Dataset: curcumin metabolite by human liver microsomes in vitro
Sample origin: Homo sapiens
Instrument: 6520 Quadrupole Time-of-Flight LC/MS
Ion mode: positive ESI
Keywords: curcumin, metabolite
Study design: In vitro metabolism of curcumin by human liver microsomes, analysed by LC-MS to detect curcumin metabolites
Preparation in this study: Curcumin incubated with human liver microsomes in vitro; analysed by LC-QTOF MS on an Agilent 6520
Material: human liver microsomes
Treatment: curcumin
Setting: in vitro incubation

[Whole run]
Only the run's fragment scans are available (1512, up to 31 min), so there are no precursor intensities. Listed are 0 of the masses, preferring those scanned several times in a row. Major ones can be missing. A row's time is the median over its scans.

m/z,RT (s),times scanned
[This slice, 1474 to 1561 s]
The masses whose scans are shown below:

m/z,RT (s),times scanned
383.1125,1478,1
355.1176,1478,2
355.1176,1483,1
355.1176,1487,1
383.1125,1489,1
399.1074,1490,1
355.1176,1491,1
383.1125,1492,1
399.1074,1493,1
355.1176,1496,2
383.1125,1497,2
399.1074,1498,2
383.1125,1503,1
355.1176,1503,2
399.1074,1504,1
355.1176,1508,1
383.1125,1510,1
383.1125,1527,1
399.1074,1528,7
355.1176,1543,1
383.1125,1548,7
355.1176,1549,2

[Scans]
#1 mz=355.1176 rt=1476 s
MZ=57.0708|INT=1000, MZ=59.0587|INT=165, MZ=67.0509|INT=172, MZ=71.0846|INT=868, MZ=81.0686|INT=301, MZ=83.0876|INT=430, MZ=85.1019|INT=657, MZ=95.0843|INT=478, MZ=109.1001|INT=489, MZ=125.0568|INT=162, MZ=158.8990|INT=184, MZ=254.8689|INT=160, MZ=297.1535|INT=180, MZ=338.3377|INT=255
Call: Best ion formula, uncertain: C20H19O6+. This scan alone may not settle the call.

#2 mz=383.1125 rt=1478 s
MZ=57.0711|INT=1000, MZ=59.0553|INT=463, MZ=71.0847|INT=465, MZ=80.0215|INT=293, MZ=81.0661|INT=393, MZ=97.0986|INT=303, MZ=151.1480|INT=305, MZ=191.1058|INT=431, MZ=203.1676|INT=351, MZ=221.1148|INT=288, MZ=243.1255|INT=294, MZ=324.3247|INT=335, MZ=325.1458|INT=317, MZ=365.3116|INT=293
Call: Low-mass fragments fit 151.1480 C11H19+, 71.0847 C5H11+.

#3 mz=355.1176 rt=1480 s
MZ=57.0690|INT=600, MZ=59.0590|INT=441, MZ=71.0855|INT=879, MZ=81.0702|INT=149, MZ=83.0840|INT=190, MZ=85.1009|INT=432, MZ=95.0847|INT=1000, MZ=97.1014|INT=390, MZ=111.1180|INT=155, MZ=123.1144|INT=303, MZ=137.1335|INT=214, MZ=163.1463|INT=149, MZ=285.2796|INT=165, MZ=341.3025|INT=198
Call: Best ion formula, uncertain: C20H19O6+.

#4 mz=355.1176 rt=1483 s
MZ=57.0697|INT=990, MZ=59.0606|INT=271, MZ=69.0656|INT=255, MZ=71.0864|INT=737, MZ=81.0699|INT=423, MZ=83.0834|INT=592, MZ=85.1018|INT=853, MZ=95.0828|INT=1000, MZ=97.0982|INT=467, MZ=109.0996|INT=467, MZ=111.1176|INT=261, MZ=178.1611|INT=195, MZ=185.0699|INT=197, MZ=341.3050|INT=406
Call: Low-mass fragments fit 85.1018 C6H13+, 81.0699 C6H9+, 59.0606 C2H7N2+, 57.0697 C4H9+.

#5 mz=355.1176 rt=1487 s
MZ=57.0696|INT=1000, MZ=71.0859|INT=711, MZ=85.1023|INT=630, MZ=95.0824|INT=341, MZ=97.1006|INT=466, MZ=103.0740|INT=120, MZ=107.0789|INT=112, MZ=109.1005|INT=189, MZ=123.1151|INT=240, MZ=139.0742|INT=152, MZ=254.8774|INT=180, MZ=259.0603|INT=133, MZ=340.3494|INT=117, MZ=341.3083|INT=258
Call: Best ion formula, uncertain: C20H19O6+.

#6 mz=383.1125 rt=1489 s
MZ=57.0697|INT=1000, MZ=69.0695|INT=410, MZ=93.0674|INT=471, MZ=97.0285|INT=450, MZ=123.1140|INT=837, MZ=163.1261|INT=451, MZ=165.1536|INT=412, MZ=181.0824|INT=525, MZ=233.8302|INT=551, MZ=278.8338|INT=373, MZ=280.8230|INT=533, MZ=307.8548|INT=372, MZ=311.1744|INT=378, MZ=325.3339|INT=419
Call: Best ion formula, uncertain: C21H19O7+. Some main peaks are unassigned, so the spectrum may be mixed.

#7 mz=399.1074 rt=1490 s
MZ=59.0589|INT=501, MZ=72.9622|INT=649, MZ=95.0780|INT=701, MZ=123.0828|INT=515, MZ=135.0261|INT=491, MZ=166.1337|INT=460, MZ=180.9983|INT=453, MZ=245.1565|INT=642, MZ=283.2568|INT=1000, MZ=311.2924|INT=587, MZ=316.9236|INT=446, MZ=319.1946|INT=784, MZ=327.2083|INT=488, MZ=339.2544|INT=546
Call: Not annotated.

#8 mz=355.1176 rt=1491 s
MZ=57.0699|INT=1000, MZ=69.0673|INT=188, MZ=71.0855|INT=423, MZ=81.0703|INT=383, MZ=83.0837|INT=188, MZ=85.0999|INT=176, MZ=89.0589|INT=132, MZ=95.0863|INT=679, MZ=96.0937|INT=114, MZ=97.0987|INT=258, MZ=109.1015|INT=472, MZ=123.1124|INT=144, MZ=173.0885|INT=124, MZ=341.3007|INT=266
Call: Best ion formula, uncertain: C20H19O6+. Estimated probability 0.54.
Peak formulas, by exact mass: m/z 57.0699 C4H9+; m/z 71.0855 C5H11+; m/z 81.0703 C6H9+; m/z 89.0589 C4H9O2+; m/z 109.1015 C8H13+

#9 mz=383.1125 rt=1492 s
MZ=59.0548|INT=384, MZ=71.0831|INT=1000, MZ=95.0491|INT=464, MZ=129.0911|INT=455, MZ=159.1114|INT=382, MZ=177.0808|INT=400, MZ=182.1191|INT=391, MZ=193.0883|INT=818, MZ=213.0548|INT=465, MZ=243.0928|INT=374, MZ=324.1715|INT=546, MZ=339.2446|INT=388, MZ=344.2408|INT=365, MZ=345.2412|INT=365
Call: Low-mass fragments fit 129.0911 C7H13O2+, 95.0491 C6H7O+.

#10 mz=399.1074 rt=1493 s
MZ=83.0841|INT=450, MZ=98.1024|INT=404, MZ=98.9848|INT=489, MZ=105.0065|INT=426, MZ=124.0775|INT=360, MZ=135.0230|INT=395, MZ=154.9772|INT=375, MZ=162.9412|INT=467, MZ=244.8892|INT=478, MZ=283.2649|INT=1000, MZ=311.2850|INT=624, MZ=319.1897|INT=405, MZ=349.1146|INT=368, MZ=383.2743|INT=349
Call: Not annotated.

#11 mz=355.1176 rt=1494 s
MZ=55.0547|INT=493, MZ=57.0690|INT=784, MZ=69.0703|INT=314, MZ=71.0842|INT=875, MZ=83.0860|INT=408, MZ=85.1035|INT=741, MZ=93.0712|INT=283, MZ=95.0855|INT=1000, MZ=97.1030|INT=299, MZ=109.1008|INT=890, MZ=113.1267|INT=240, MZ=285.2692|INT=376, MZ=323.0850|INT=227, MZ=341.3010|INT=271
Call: Best ion formula, uncertain: C20H19O6+. Some main peaks are unassigned, so the spectrum may be mixed.

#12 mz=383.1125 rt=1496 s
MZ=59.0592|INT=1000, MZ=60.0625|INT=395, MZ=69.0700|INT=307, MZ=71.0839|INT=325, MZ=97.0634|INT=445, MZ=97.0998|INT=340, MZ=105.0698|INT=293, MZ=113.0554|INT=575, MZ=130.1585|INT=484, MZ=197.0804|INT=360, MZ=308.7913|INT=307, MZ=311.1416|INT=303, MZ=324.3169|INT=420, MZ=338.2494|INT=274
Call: Low-mass fragments fit 130.1585 C8H20N+, 105.0698 C8H9+, 69.0700 C5H9+, 59.0592 C2H7N2+.

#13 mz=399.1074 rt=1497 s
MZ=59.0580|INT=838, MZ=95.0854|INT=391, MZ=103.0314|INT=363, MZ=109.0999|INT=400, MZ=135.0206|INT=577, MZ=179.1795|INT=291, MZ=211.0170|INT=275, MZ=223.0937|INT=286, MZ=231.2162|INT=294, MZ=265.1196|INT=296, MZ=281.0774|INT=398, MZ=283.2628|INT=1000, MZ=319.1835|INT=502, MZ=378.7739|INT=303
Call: Low-mass fragments fit 95.0854 C7H11+.

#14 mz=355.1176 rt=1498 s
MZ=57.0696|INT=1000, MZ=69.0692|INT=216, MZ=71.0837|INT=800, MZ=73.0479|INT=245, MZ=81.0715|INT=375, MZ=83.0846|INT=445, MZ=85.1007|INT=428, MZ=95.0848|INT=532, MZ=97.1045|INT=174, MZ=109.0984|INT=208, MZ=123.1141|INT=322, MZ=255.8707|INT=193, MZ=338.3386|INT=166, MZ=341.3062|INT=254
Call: Best ion formula, uncertain: C20H19O6+. Some main peaks are unassigned, so the spectrum may be mixed.

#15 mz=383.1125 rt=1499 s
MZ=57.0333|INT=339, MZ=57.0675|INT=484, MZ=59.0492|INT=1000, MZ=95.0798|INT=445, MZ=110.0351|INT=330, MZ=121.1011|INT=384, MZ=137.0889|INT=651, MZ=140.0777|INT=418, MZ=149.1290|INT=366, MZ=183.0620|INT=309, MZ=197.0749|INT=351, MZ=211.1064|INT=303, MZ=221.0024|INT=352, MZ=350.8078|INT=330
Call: Low-mass fragments fit 121.1011 C9H13+, 59.0492 C3H7O+, 57.0333 C3H5O+.

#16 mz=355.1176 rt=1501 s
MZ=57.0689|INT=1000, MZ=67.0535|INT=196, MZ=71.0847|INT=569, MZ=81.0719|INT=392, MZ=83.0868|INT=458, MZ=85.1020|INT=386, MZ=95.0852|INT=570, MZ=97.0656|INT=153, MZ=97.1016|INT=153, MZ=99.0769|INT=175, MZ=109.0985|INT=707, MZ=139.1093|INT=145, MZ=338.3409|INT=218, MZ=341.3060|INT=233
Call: Best ion formula, uncertain: C20H19O6+.

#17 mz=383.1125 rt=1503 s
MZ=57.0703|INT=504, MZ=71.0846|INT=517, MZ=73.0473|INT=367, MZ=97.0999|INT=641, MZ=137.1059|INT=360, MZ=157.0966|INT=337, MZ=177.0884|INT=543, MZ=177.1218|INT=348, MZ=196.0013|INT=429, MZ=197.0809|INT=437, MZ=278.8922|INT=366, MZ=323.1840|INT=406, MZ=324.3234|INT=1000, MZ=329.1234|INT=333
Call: Low-mass fragments fit 71.0846 C5H11+, 57.0703 C4H9+.

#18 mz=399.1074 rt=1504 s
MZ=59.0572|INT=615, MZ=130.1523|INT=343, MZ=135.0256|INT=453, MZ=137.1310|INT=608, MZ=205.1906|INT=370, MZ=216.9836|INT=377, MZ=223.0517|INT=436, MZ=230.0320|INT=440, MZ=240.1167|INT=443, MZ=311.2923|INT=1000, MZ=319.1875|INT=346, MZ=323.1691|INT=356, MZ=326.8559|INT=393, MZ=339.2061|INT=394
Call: No annotation.

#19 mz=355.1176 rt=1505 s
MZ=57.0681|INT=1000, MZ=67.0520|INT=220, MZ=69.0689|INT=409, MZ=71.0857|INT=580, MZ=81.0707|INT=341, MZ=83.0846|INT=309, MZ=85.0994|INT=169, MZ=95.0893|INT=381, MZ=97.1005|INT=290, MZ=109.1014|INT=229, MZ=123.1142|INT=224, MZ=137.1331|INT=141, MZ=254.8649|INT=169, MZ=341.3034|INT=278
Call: Best ion formula, uncertain: C20H19O6+. This scan alone may not settle the call. Some main peaks are unassigned, so the spectrum may be mixed.

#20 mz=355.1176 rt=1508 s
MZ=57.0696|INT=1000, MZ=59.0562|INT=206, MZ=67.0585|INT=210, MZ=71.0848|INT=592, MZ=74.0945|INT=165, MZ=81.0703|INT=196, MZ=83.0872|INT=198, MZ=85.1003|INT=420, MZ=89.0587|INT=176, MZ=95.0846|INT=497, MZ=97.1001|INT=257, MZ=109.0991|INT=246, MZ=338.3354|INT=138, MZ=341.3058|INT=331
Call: Best ion formula, uncertain: C20H19O6+.

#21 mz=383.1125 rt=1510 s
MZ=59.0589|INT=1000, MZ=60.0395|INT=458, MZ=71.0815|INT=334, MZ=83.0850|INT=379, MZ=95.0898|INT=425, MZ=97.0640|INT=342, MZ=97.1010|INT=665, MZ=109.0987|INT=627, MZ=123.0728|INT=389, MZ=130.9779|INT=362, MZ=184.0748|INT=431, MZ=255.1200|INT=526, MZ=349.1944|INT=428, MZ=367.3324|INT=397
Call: Low-mass fragments fit 97.1010 C7H13+, 83.0850 C6H11+.

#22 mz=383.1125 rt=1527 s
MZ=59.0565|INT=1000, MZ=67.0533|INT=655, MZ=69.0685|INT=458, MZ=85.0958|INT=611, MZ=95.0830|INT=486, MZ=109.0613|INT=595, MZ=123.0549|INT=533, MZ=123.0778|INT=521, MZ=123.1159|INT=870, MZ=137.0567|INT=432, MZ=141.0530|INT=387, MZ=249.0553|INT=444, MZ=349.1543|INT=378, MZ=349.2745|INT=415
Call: Low-mass fragments fit 123.1159 C9H15+, 67.0533 C5H7+.

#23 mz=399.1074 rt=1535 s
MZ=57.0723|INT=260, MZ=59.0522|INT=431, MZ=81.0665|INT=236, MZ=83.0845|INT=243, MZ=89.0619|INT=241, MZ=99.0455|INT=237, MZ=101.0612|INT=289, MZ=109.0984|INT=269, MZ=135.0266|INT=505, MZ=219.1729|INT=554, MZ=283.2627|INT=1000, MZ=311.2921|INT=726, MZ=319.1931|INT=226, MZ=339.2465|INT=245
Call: Low-mass fragments fit 83.0845 C6H11+.

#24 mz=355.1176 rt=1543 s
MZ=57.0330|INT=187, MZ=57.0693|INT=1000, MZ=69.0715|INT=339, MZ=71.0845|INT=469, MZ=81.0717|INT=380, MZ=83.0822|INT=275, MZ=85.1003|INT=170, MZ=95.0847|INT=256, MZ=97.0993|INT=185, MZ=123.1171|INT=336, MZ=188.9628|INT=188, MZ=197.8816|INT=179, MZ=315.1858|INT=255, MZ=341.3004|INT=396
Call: Best ion formula, uncertain: C20H19O6+. Some main peaks are unassigned, so the spectrum may be mixed.

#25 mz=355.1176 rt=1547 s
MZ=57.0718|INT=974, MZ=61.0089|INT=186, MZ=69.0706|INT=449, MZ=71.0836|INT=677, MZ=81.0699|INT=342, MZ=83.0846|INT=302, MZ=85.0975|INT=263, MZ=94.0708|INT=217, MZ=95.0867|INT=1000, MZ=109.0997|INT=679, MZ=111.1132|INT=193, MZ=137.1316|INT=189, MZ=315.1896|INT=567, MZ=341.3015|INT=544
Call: Low-mass fragments fit 137.1316 C10H17+, 83.0846 C6H11+, 81.0699 C6H9+, 69.0706 C5H9+.

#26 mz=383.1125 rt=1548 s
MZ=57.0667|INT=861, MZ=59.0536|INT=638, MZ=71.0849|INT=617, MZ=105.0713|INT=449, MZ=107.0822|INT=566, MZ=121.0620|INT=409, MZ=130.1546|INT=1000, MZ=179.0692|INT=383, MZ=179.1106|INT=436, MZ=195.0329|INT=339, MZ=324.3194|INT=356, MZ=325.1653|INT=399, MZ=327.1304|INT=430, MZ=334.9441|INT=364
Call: Best ion formula, uncertain: C21H19O7+. Some main peaks are unassigned, so the spectrum may be mixed.

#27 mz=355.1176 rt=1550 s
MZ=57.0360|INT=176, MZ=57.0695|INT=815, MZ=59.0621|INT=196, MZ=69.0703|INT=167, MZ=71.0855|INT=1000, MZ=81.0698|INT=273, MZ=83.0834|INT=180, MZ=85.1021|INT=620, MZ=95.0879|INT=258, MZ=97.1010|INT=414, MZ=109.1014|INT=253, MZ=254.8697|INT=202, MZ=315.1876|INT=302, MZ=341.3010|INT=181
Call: Best ion formula, uncertain: C20H19O6+.

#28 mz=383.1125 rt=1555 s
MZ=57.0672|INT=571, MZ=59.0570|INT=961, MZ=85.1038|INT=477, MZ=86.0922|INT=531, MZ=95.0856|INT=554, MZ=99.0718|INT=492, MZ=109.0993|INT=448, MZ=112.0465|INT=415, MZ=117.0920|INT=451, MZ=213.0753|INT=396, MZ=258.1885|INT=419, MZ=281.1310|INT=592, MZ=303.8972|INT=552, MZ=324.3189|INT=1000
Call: Low-mass fragments fit 95.0856 C7H11+.

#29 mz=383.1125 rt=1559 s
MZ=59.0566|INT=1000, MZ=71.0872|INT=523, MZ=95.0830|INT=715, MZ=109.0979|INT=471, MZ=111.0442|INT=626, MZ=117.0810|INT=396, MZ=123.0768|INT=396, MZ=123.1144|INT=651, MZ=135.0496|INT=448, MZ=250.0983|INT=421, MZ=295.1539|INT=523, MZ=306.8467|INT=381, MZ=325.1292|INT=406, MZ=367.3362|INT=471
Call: Low-mass fragments fit 111.0442 C6H7O2+.

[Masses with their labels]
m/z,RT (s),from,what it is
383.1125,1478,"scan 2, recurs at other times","not assigned (perhaps background, or a peak's tail)"
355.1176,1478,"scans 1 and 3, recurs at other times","tentatively C20H19O6+ (perhaps background, or a peak's tail)"
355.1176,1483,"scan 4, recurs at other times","not assigned (perhaps background, or a peak's tail)"
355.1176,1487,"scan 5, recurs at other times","tentatively C20H19O6+ (perhaps background, or a peak's tail)"
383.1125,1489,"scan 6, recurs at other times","tentatively C21H19O7+ (the spectrum may be mixed) (perhaps background, or a peak's tail)"
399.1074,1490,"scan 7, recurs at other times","not assigned (perhaps background, or a peak's tail)"
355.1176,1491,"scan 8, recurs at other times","tentatively C20H19O6+ (perhaps background, or a peak's tail)"
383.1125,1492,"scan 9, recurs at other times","not assigned (perhaps background, or a peak's tail)"
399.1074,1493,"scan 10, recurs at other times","not assigned (perhaps background, or a peak's tail)"
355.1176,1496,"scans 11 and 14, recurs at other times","tentatively C20H19O6+ (the spectrum may be mixed) (perhaps background, or a peak's tail)"
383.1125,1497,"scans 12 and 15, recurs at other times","not assigned (perhaps background, or a peak's tail)"
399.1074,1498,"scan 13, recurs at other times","not assigned (perhaps background, or a peak's tail)"
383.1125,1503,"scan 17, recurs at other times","not assigned (perhaps background, or a peak's tail)"
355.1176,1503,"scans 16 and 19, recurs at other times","tentatively C20H19O6+ (perhaps background, or a peak's tail)"
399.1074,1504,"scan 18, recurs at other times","not assigned (perhaps background, or a peak's tail)"
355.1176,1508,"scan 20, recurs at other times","tentatively C20H19O6+ (perhaps background, or a peak's tail)"
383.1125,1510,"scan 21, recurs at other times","not assigned (perhaps background, or a peak's tail)"
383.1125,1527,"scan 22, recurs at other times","not assigned (perhaps background, or a peak's tail)"
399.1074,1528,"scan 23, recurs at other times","not assigned (perhaps background, or a peak's tail)"
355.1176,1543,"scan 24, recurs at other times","tentatively C20H19O6+ (the spectrum may be mixed) (perhaps background, or a peak's tail)"
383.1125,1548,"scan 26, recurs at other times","tentatively C21H19O7+ (the spectrum may be mixed) (perhaps background, or a peak's tail)"
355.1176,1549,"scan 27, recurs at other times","tentatively C20H19O6+ (perhaps background, or a peak's tail)"